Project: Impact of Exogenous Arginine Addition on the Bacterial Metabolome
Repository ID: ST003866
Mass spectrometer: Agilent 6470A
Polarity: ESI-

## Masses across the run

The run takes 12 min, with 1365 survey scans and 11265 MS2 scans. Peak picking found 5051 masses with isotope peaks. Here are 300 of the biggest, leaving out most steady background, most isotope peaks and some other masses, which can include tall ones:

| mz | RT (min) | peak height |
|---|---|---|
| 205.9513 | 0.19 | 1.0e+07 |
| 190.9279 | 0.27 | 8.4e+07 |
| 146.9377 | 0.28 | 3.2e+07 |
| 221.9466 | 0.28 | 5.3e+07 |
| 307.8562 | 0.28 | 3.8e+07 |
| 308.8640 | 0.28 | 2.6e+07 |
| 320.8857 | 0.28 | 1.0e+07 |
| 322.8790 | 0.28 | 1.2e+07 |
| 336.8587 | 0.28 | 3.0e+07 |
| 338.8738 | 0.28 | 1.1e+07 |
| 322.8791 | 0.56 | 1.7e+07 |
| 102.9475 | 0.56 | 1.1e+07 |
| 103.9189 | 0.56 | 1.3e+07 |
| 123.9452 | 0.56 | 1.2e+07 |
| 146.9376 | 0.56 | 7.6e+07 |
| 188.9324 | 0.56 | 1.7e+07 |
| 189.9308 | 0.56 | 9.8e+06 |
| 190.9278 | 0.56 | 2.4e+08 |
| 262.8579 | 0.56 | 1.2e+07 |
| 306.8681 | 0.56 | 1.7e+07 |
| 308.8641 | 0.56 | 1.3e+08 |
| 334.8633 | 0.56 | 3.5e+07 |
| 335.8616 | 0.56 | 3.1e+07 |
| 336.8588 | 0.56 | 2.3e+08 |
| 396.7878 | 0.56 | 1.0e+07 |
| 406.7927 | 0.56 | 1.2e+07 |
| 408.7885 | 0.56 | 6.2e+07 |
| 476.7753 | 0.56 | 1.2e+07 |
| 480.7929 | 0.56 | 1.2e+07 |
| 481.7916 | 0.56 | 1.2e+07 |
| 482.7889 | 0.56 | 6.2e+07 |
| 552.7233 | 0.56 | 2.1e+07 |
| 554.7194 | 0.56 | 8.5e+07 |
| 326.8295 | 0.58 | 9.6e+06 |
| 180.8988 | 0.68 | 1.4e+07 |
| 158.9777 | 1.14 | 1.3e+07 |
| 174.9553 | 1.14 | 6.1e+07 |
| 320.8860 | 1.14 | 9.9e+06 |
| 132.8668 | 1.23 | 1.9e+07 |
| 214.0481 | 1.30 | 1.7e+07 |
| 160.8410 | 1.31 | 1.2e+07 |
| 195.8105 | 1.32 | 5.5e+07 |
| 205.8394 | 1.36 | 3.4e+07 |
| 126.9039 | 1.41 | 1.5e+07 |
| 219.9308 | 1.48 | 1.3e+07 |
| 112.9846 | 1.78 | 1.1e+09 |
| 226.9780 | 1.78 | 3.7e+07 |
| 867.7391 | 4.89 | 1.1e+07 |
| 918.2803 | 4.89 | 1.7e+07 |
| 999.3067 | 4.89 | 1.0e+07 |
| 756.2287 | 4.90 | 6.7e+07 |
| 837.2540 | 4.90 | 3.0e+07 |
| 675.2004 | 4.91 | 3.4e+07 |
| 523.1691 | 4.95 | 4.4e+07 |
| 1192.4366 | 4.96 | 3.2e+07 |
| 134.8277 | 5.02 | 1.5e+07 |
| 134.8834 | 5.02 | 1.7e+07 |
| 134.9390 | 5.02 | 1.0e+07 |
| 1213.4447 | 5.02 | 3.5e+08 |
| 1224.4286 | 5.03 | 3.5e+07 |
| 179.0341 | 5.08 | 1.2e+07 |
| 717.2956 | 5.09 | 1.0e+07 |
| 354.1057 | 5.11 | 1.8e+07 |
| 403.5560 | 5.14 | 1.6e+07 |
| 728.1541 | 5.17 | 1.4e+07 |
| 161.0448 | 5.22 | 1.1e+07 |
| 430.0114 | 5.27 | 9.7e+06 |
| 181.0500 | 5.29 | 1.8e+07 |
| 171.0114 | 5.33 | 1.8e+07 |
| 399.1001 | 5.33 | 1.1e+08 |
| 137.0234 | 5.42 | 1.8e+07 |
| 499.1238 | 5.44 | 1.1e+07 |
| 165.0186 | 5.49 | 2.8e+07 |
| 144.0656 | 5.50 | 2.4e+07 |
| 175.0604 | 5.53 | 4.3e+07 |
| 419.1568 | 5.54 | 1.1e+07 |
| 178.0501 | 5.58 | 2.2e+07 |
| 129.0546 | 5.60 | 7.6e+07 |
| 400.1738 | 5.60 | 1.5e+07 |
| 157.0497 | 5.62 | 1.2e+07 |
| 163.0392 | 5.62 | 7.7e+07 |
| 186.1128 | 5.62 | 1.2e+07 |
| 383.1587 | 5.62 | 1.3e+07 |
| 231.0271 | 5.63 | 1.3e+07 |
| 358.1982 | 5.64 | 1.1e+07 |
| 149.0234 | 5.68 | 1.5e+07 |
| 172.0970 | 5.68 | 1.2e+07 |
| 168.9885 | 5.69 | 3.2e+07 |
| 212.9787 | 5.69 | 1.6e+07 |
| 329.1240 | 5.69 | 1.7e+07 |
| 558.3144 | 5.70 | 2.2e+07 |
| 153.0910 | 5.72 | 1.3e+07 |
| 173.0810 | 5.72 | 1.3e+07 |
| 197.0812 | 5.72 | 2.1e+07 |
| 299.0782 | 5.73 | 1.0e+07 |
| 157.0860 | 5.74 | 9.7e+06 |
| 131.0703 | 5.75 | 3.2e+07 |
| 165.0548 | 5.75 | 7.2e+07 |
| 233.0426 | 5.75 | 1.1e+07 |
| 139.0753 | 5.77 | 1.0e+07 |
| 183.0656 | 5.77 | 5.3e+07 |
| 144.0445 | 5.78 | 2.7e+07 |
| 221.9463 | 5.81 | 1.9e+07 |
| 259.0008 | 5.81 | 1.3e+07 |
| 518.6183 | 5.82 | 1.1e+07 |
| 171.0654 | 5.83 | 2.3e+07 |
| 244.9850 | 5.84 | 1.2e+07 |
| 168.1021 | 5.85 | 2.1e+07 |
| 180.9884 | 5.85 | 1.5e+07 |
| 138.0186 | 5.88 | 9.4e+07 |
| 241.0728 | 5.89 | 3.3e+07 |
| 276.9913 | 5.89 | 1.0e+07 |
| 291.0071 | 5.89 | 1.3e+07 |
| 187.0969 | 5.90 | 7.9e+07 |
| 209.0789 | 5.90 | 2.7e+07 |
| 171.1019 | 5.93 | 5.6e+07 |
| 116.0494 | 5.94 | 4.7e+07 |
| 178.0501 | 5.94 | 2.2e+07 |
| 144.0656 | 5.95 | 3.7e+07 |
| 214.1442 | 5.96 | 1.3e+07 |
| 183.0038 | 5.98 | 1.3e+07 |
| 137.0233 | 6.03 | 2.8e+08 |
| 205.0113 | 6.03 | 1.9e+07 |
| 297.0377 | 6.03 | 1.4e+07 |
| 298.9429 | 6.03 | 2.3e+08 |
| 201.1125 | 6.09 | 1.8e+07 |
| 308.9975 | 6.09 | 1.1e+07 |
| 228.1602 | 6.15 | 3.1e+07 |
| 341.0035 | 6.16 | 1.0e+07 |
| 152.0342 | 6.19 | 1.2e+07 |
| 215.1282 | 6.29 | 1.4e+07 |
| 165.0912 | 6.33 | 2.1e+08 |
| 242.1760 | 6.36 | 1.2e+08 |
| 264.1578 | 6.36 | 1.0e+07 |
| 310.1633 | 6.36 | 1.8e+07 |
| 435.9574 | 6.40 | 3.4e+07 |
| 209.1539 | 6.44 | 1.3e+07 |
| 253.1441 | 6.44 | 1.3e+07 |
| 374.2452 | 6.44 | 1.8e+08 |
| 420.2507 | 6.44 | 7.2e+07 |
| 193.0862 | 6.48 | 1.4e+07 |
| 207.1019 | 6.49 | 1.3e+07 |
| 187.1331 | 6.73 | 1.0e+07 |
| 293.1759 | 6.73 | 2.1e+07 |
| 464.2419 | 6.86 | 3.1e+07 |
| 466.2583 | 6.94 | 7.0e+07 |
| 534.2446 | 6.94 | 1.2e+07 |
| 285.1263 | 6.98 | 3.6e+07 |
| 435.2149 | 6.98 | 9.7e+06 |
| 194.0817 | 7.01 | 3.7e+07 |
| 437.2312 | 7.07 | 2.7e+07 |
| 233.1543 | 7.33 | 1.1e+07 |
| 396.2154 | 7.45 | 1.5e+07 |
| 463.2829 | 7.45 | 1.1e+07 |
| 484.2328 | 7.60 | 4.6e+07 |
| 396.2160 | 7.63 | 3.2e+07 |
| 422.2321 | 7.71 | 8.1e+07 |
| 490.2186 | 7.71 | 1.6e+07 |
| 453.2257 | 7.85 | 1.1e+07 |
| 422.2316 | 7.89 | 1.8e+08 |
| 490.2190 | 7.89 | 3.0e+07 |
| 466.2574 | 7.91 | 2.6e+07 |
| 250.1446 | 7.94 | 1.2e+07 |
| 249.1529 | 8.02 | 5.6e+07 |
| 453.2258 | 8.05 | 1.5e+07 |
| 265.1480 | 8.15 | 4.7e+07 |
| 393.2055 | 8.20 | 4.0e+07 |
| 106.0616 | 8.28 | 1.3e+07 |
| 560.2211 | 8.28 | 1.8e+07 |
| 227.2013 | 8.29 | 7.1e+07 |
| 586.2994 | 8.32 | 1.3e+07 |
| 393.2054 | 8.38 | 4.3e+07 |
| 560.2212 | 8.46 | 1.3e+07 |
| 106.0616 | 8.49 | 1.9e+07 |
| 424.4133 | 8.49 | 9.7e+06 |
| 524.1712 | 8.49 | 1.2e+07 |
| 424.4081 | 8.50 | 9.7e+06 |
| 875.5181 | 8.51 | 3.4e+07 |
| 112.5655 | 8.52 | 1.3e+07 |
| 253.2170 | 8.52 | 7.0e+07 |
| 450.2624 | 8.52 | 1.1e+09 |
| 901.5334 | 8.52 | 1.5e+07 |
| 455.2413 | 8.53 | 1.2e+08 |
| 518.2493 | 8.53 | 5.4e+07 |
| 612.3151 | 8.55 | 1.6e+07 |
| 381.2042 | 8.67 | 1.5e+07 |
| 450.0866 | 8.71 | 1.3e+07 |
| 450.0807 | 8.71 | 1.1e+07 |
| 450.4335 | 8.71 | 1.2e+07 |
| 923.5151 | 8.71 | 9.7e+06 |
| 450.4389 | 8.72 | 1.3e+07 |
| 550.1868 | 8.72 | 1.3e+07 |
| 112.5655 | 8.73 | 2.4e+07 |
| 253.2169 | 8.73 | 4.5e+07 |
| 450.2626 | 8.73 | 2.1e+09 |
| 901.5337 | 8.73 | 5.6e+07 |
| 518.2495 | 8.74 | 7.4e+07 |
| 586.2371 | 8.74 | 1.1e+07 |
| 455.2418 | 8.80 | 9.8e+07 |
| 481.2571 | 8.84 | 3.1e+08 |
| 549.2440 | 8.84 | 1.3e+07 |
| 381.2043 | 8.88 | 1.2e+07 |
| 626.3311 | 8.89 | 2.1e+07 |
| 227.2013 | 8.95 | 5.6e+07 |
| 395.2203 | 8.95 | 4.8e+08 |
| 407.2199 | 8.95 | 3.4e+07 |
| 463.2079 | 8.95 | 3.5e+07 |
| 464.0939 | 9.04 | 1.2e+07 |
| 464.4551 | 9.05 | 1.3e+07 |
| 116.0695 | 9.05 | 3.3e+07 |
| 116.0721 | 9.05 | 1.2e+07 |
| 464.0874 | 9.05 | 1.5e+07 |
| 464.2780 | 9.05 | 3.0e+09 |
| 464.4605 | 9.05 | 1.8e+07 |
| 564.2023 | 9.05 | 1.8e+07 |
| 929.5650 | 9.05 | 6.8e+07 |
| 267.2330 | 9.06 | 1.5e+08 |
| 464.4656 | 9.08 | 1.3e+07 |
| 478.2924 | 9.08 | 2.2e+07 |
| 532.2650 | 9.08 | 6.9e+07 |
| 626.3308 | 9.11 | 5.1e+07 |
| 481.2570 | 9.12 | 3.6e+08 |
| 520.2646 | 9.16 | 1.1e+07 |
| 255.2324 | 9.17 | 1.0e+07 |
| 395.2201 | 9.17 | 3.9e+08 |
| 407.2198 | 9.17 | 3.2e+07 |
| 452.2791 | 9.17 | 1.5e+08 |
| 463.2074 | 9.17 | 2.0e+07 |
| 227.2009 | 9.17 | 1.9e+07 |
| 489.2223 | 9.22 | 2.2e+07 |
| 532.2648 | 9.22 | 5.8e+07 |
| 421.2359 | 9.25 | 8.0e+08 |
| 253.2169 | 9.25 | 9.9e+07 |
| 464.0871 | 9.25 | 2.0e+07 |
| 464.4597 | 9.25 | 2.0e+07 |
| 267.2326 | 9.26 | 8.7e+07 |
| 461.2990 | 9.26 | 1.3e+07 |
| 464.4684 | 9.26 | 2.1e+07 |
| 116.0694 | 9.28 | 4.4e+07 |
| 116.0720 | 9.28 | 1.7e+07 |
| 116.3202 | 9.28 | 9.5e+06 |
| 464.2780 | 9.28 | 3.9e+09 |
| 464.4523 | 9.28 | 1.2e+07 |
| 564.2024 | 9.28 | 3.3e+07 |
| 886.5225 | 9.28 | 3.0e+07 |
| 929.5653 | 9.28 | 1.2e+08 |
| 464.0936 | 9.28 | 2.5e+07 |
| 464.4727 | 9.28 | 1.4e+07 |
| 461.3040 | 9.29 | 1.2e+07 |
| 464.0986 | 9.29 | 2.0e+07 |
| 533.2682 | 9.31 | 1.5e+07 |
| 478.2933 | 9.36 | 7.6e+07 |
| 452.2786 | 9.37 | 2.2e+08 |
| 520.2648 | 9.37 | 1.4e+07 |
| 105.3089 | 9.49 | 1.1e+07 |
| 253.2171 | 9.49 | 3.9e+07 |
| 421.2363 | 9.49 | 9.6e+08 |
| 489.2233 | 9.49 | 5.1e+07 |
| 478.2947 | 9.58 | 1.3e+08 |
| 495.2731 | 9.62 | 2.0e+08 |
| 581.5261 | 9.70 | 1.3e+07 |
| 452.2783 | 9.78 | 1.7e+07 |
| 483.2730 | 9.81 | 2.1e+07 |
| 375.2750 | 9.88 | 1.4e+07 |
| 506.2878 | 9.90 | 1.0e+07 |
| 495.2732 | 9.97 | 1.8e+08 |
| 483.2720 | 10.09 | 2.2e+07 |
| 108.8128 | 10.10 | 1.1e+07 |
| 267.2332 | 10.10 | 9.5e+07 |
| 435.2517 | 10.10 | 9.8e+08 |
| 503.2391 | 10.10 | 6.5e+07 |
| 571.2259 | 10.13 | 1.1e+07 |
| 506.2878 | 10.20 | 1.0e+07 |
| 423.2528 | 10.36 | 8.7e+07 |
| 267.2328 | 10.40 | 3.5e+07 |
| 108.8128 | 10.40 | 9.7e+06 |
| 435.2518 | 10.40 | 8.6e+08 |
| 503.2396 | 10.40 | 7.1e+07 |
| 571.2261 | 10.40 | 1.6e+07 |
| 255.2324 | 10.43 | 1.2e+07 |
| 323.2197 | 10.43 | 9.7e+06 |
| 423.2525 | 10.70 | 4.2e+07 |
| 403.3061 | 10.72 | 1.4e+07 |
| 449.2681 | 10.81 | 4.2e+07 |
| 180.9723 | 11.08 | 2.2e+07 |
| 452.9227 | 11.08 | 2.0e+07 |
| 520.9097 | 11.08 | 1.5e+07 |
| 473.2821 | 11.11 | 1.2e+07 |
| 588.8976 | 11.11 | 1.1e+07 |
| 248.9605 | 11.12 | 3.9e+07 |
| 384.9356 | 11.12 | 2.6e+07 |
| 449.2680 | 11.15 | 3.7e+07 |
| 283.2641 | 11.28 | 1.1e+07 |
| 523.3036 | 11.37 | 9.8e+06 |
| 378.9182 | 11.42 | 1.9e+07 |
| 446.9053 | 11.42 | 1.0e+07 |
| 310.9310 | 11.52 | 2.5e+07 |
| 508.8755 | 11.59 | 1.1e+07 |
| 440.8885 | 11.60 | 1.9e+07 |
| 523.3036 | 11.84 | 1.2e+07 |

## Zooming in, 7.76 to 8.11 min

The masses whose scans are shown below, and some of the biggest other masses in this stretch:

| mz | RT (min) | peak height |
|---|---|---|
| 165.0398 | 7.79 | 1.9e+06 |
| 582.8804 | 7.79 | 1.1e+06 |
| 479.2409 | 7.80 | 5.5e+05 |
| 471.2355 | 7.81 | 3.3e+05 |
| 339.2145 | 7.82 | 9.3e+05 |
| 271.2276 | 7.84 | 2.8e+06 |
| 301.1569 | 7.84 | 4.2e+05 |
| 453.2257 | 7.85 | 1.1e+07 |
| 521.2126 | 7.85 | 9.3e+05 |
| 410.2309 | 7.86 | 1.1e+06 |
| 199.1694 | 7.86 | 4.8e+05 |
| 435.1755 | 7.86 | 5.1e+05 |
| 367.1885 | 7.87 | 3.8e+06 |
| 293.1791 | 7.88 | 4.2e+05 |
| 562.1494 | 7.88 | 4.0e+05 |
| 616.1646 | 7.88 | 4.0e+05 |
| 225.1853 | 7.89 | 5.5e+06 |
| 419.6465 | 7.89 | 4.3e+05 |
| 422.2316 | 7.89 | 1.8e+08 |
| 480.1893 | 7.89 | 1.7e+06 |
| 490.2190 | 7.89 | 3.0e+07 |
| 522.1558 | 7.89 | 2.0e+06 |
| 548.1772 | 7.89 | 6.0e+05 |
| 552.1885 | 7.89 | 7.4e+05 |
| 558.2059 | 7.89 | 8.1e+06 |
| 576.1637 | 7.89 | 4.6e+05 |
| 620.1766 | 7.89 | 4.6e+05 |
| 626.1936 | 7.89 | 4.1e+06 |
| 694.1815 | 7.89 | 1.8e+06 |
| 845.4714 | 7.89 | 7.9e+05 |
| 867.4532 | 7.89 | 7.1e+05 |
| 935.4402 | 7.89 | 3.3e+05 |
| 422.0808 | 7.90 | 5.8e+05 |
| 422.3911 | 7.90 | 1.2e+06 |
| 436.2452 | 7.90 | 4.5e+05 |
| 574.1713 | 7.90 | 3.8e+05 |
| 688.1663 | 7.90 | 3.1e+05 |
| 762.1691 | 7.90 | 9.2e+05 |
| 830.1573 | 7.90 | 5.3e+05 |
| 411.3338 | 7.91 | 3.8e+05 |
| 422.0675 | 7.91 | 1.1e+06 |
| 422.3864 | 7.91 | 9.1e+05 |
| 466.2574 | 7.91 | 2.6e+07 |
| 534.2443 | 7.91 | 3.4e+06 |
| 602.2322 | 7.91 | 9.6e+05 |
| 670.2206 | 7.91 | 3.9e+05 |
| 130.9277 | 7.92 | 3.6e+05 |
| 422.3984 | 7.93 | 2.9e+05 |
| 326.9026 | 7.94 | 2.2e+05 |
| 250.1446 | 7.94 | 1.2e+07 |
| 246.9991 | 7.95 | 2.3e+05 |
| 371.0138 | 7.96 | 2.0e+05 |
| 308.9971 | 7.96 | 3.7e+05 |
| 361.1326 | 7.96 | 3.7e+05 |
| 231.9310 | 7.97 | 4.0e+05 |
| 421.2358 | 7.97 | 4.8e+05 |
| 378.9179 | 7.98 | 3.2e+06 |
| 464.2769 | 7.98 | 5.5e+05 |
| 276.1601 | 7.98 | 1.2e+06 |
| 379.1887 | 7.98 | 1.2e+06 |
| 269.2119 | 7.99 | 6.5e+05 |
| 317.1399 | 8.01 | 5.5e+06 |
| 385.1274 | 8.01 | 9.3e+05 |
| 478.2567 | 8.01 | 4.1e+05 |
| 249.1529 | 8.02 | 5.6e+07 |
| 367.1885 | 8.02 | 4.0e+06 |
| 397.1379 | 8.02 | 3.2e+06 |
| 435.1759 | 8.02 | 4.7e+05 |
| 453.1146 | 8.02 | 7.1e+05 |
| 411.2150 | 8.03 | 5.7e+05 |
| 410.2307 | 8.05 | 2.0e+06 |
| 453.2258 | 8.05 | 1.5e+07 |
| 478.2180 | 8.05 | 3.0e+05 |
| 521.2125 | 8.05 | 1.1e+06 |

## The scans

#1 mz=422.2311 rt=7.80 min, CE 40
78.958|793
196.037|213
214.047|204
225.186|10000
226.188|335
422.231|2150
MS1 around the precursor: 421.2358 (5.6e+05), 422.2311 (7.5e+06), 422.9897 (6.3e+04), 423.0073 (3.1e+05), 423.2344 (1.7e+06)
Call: Level 3: LPE 14:1 | C19H38NO7P | [M-H]-. Double-bond position and branching are not determined.
Fragment ions: 78.958 = O3P- | 225.186 = C14H25O2- | 422.231 = precursor

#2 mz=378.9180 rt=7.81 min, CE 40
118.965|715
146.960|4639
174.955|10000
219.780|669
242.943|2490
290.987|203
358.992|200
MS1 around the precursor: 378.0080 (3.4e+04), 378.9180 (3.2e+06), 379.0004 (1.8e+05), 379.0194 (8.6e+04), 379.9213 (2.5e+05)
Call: Likely inorganic or metal-containing ion.

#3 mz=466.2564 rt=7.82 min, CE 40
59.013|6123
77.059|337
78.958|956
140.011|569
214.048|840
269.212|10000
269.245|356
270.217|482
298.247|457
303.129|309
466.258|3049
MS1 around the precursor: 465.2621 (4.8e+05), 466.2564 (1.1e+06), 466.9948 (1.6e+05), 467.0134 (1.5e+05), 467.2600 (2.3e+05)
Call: A weak lead: PE 16:0, C21H42NO8P, [M-H]-.
Fragment ions: 59.013 = C2H3O2- | 78.958 = O3P- | 140.011 = C2H7NO4P- | 269.212 = C16H29O3- | 466.258 = precursor

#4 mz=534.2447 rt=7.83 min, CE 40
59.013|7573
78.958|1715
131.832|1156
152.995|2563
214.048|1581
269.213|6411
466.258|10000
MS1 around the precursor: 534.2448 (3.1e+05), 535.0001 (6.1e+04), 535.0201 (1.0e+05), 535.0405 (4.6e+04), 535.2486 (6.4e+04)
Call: Elutes with scan 3, and together they fit one molecule, C21H42NO8P, as [M-H]- there and [M-H+HCOONa]- here. A weak lead: PE 16:0, C21H42NO8P, [M-H+HCOONa]-. This ion alone may not settle the call.
Fragment ions: 59.013 = C2H3O2- | 78.958 = O3P- | 269.213 = C16H29O3-

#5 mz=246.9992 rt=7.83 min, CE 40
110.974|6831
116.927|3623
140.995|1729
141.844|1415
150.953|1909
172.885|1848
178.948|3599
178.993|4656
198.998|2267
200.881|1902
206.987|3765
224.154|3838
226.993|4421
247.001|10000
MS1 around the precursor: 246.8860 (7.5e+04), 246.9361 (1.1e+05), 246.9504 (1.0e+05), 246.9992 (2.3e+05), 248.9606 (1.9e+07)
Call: Best ion formula, uncertain: C8H2F7O-. Much of the strong signal is not assigned to this ion. The spectrum may be mixed.

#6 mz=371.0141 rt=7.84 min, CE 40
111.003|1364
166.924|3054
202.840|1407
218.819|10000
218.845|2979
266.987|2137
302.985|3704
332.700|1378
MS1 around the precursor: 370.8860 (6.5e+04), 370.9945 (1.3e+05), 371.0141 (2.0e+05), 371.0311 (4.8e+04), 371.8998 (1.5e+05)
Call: Likely inorganic or metal-containing ion. The spectrum may be mixed.

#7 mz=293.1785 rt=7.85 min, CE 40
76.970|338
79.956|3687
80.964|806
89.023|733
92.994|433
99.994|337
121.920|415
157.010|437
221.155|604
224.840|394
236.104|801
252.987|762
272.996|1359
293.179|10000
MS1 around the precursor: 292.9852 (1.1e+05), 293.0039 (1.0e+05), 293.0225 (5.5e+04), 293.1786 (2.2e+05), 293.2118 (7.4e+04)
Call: C14H29O4S-; most likely C14H30O4S as [M-H]-. No structure assigned. The spectrum may be mixed.
Fragment ions: 76.970 = CHO2S- | 80.964 = HO3S- | 89.023 = C3H5O3- | 221.155 = C14H21O2- | 293.179 = precursor
Chance of each structure for C14H30O4S [M-H]-: sodium-tetradecyl-sulfate, CCCCC(CC)CCC(CC(C)C)OS(=O)(=O)O, p=0.20 | 1-hydroxytetradecane-1-sulfonic acid, CCCCCCCCCCCCCC(O)S(=O)(=O)O, p=0.05 | 13-hydroxytetradecane-2-sulfonic acid, CC(O)CCCCCCCCCCC(C)S(=O)(=O)O, p=0.04 | Myristyl sulfate, CCCCCCCCCCCCCCOS(=O)(=O)O, p=0.04 | other, p=0.67

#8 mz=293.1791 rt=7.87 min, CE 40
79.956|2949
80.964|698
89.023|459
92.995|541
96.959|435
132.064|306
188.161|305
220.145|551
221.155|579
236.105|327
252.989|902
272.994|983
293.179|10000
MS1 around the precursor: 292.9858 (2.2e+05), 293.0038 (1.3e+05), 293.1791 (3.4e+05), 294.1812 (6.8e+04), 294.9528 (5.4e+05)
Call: C14H29O4S-; most likely C14H30O4S as [M-H]-. No structure assigned. The spectrum may be mixed.
Fragment ions: 80.964 = HO3S- | 89.023 = C3H5O3- | 96.959 = HO4S- | 221.155 = C14H21O2- | 293.179 = precursor
Chance of each structure for C14H30O4S [M-H]-: sodium-tetradecyl-sulfate, CCCCC(CC)CCC(CC(C)C)OS(=O)(=O)O, p=0.20 | 1-hydroxytetradecane-1-sulfonic acid, CCCCCCCCCCCCCC(O)S(=O)(=O)O, p=0.05 | 13-hydroxytetradecane-2-sulfonic acid, CC(O)CCCCCCCCCCC(C)S(=O)(=O)O, p=0.04 | Myristyl sulfate, CCCCCCCCCCCCCCOS(=O)(=O)O, p=0.04 | other, p=0.67

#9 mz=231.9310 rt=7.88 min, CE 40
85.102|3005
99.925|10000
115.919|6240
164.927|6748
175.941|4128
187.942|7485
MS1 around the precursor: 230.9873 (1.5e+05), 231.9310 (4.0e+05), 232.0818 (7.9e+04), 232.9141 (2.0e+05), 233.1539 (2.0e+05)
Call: Likely inorganic or metal-containing ion.

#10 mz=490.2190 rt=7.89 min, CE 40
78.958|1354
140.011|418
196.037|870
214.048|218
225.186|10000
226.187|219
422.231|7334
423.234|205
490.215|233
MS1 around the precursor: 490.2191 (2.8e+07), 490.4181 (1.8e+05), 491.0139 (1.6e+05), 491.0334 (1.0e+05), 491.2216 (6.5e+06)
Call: Comes out with scan 1, and together they fit one molecule, C19H38NO7P, as [M-H]- there and [M-H+HCOONa]- here. A weak lead: LPE 14:1, C19H38NO7P, [M-H+HCOONa]-. This ion alone may not settle the call.
Fragment ions: 78.958 = O3P- | 225.186 = C14H25O2- | 422.231 = C19H37NO7P- | 490.215 = precursor

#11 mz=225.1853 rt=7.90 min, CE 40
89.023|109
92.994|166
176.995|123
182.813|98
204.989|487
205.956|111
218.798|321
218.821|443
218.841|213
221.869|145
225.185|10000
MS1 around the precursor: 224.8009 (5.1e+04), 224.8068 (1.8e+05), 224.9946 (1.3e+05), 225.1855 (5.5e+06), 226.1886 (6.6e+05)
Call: Comes out with scan 1, whose fragments include this mass, so it may be a piece broken off in the ion source. Going by this scan only: Best ion formula, uncertain: C14H25O2-.

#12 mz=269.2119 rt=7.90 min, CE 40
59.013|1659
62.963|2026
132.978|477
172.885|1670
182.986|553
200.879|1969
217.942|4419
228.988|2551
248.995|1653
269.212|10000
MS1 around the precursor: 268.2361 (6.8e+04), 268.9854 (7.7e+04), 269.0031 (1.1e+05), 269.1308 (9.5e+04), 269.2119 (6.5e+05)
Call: The ion is C16H29O3-. May be an in-source fragment.

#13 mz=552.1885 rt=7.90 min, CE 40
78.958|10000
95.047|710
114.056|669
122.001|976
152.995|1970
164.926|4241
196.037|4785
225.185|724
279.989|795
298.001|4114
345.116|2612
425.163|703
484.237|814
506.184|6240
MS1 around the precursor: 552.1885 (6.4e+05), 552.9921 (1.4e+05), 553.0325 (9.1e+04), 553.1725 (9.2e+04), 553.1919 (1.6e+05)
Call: Precursor loses CH2O2 to 506.184. No confident formula. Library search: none.

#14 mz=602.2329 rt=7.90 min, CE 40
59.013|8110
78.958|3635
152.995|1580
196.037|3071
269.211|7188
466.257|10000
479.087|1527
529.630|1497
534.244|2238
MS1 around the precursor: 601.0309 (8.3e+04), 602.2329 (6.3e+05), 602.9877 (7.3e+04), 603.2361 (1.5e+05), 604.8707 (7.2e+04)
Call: Candidate ion formulas, none certain: C27H41NO12P-, score 0.18. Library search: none.

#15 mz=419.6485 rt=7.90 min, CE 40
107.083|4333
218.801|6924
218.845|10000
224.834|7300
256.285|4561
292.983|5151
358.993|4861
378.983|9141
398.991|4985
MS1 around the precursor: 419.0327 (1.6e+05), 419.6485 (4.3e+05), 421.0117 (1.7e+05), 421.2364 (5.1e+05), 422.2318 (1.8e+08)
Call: Likely inorganic or metal-containing ion. The spectrum may be mixed.

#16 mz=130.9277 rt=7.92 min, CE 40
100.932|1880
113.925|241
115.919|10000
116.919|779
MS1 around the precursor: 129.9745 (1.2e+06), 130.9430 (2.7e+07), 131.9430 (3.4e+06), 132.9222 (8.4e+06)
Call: Likely inorganic or metal-containing ion. The spectrum may be mixed.

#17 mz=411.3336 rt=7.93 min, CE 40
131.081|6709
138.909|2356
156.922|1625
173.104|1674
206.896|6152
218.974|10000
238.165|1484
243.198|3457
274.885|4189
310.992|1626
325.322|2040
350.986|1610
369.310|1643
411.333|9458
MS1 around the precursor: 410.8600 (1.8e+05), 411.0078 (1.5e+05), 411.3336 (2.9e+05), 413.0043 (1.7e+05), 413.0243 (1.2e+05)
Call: No confident formula. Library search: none. The spectrum may be mixed.

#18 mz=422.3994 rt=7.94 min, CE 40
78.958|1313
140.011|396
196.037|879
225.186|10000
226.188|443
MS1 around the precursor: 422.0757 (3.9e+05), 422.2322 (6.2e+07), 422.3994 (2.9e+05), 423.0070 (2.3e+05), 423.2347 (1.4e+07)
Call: Candidate ion formulas, none certain: C27H52NO2-, score 0.72. The first would be C27H53NO2 as [M-H]-. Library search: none. The spectrum may be mixed.

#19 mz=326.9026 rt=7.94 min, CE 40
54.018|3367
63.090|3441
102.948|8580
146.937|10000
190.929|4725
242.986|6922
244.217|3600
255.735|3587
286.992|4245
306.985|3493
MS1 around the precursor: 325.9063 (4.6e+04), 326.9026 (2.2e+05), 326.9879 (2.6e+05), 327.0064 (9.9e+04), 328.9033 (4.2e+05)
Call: Likely inorganic or metal-containing ion. The spectrum may be mixed.

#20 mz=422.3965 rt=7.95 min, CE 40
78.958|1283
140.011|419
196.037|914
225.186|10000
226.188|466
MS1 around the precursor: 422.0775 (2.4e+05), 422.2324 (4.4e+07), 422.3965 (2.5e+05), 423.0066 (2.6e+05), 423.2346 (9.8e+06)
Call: Candidate ion formulas, none certain: C27H52NO2-, score 0.29. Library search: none. The spectrum may be mixed.

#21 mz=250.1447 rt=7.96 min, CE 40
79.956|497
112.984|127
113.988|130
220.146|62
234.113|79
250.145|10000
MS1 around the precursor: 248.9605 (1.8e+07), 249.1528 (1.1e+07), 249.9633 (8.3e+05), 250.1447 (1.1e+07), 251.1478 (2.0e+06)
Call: Likely inorganic or metal-containing ion. This scan alone may not settle the call.

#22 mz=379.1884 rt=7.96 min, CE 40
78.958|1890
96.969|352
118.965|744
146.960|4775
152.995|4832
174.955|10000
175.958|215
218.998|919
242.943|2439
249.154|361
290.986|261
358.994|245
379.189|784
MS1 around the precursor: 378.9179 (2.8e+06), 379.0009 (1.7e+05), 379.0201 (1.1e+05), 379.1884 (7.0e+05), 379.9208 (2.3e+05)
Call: The ion is C17H32O7P-. Much of the strong signal is not assigned to this ion. The spectrum may be mixed.

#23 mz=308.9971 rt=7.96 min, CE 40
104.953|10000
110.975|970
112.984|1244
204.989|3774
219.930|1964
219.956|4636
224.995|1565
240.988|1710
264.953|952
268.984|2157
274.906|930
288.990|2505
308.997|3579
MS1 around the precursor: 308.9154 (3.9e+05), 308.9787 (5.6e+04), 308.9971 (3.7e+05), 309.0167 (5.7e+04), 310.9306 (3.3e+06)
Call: Best ion formula, uncertain: C12H3F6O3-. Much of the strong signal is not assigned to this ion. The spectrum may be mixed.

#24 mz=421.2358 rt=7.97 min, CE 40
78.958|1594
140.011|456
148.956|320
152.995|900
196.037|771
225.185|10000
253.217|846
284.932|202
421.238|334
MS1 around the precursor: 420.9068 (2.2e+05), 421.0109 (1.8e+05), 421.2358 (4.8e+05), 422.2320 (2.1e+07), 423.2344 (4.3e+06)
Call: A weak lead: LPA 17:1, C20H39O7P, [M-H]-. The spectrum may be mixed.
Fragment ions: 78.958 = O3P- | 152.995 = C3H6O5P- | 225.185 = C14H25O2- | 253.217 = C16H29O2- | 421.238 = precursor

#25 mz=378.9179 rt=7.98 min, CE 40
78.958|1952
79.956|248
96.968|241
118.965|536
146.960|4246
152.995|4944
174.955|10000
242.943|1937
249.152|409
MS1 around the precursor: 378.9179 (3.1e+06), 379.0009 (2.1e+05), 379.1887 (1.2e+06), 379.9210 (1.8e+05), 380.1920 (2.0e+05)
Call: Likely inorganic or metal-containing ion.

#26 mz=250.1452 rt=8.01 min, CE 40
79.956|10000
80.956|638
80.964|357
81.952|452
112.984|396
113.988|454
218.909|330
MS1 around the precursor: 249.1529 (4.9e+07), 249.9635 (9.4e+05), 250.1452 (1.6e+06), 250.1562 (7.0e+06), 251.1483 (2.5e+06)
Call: Likely inorganic or metal-containing ion. The spectrum may be mixed.

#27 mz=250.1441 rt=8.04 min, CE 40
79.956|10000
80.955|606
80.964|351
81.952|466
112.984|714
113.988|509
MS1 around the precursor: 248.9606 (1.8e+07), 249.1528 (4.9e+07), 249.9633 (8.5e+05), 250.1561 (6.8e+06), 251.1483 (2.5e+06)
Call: Likely inorganic or metal-containing ion. The spectrum may be mixed.

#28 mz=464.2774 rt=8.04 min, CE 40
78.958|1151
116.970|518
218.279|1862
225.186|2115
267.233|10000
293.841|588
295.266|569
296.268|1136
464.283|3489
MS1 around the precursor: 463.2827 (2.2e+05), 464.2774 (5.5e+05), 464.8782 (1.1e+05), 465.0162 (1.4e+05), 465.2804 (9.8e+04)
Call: Likely the lipid LPE 17:1 (C22H44NO7P, [M-H]-). This scan alone may not settle the call. The spectrum may be mixed.
Fragment ions: 78.958 = O3P- | 225.186 = C14H25O2- | 267.233 = C17H31O2-

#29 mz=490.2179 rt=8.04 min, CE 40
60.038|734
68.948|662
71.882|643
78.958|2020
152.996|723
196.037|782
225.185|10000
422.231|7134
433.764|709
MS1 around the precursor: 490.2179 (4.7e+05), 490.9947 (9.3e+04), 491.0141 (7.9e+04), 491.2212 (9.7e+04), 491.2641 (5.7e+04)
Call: This mass peaks at the same time as that of scan 1, and the two masses fit one molecule, C19H38NO7P, as [M-H]- there and [M-H+HCOONa]- here. Likely the lipid LPE 14:1 (C19H38NO7P, [M-H+HCOONa]-). This ion alone may not settle the call.
Fragment ions: 78.958 = O3P- | 225.185 = C14H25O2-

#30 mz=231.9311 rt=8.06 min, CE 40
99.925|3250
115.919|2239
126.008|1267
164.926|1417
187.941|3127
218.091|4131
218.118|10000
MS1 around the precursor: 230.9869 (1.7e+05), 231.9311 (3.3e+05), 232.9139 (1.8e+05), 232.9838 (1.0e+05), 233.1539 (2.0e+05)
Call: Likely inorganic or metal-containing ion. This scan alone may not settle the call.

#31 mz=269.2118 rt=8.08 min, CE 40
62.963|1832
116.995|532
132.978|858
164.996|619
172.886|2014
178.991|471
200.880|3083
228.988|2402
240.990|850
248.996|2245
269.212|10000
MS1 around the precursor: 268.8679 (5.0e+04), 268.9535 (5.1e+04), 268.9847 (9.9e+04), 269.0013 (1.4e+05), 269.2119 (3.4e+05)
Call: The ion is C16H29O3-. May be an in-source fragment. The spectrum may be mixed.

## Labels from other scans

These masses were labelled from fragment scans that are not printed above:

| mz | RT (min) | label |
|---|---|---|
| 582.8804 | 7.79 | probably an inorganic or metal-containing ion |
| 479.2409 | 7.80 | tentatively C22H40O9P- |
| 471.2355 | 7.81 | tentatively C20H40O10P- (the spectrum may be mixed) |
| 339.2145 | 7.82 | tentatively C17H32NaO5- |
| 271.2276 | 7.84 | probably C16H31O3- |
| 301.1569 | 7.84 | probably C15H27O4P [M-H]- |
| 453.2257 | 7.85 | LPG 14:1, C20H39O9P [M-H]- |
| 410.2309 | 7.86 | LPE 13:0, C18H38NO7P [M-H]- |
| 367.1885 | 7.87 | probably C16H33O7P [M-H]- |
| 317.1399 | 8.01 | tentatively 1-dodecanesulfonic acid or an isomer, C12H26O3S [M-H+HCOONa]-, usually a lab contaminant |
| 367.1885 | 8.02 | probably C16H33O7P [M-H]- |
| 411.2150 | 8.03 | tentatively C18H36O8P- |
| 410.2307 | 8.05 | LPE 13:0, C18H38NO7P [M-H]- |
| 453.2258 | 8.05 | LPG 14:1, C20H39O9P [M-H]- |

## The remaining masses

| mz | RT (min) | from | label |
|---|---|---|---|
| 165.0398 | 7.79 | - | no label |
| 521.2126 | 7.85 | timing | probably [M-H+HCOONa]- of the molecule that gives 453.2257 (LPG 14:1) |
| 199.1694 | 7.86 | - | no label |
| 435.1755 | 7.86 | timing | probably [M-H+HCOONa]- of the molecule that gives 367.1885 (C16H33O7P) |
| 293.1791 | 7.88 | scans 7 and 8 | probably C14H30O4S [M-H]- (the spectrum may be mixed) |
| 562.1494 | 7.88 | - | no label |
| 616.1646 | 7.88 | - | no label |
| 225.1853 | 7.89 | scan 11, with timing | C14H25O2-, probably an in-source fragment of the molecule that gives 422.2316 (LPE 14:1) |
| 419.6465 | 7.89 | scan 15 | probably an inorganic or metal-containing ion |
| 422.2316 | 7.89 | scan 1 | LPE 14:1, C19H38NO7P [M-H]- |
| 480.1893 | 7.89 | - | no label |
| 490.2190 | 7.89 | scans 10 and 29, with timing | probably [M-H+HCOONa]- of the molecule that gives 422.2316 (LPE 14:1) |
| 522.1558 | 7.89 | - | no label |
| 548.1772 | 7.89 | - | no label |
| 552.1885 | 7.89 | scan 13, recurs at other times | no label (perhaps background, or a peak's tail) |
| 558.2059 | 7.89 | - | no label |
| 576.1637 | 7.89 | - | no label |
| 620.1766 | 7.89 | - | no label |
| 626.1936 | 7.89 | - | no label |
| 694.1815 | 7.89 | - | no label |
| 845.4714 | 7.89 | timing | probably [2M-H]- of the molecule that gives 422.2316 (LPE 14:1) |
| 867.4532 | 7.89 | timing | probably [2M+Na-2H]- of the molecule that gives 422.2316 (LPE 14:1) |
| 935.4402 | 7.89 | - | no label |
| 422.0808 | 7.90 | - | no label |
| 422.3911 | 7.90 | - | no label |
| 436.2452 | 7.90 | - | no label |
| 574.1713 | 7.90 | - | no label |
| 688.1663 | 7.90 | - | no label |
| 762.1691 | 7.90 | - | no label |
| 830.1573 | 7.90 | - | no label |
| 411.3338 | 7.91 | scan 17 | no label |
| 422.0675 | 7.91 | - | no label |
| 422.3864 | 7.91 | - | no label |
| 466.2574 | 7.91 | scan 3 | tentatively PE 16:0, C21H42NO8P [M-H]- |
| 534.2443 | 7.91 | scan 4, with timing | probably [M-H+HCOONa]- of the molecule that gives 466.2574 (tentatively PE 16:0) |
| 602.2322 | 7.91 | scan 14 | no label |
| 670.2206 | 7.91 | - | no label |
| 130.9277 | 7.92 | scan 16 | probably an inorganic or metal-containing ion |
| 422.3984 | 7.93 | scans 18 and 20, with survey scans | probably an isotope peak of 422.0641 |
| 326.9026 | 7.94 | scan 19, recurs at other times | probably an inorganic or metal-containing ion (perhaps background, or a peak's tail) |
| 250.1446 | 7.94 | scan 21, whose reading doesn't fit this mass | no label |
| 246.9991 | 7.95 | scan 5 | tentatively C8H2F7O- (the spectrum may be mixed) |
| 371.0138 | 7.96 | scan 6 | probably an inorganic or metal-containing ion |
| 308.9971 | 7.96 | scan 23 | tentatively C12H3F6O3- (the spectrum may be mixed) |
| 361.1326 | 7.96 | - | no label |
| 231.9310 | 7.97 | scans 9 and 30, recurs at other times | probably an inorganic or metal-containing ion (perhaps background, or a peak's tail) |
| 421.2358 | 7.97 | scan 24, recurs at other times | tentatively LPA 17:1, C20H39O7P [M-H]- (the spectrum may be mixed) (perhaps background, or a peak's tail) |
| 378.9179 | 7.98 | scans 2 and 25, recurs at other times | probably an inorganic or metal-containing ion (perhaps background, or a peak's tail) |
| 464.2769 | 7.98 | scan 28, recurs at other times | likely LPE 17:1, C22H44NO7P [M-H]- (the spectrum may be mixed), often an added standard (perhaps background, or a peak's tail) |
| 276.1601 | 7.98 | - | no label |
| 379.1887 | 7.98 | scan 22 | probably C17H32O7P- (the spectrum may be mixed) |
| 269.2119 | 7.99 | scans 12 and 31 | probably C16H29O3- |
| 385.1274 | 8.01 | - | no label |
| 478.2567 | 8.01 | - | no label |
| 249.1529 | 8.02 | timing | probably [M-H]- of the molecule that gives 317.1399 (tentatively 1-dodecanesulfonic acid or an isomer), usually a lab contaminant |
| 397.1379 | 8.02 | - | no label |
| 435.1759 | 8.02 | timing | probably [M-H+HCOONa]- of the molecule that gives 367.1885 (C16H33O7P) |
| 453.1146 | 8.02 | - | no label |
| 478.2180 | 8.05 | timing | probably [M-H+HCOONa]- of the molecule that gives 410.2307 (LPE 13:0) |
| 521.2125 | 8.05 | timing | probably [M-H+HCOONa]- of the molecule that gives 453.2258 (LPG 14:1) |

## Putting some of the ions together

- At 7.85 min, 2 masses probably come from one molecule, LPG 14:1 (C20H39O9P): 453.2257 [M-H]- and 521.2126 [M-H+HCOONa]-.
- At 7.87 min, 2 masses probably come from one molecule, C16H33O7P: 367.1885 [M-H]- and 435.1755 [M-H+HCOONa]-.
- At 7.89 min, 5 masses probably come from one molecule, LPE 14:1 (C19H38NO7P): 422.2316 [M-H]-, 490.2190 [M-H+HCOONa]-, 845.4714 [2M-H]-, 867.4532 [2M+Na-2H]- and 225.1853 fragment.
- At 7.91 min, 2 masses probably come from one molecule, tentatively PE 16:0 (C21H42NO8P): 466.2574 [M-H]- and 534.2443 [M-H+HCOONa]-.
- At 8.01 min, 2 masses probably come from one molecule, tentatively 1-dodecanesulfonic acid or an isomer (C12H26O3S), usually a lab contaminant: 317.1399 [M-H+HCOONa]- and 249.1529 [M-H]-.
- At 8.02 min, 2 masses probably come from one molecule, C16H33O7P: 367.1885 [M-H]- and 435.1759 [M-H+HCOONa]-.
- At 8.05 min, 2 masses probably come from one molecule, LPG 14:1 (C20H39O9P): 453.2258 [M-H]- and 521.2125 [M-H+HCOONa]-.
- At 8.05 min, 2 masses probably come from one molecule, LPE 13:0 (C18H38NO7P): 410.2307 [M-H]- and 478.2180 [M-H+HCOONa]-.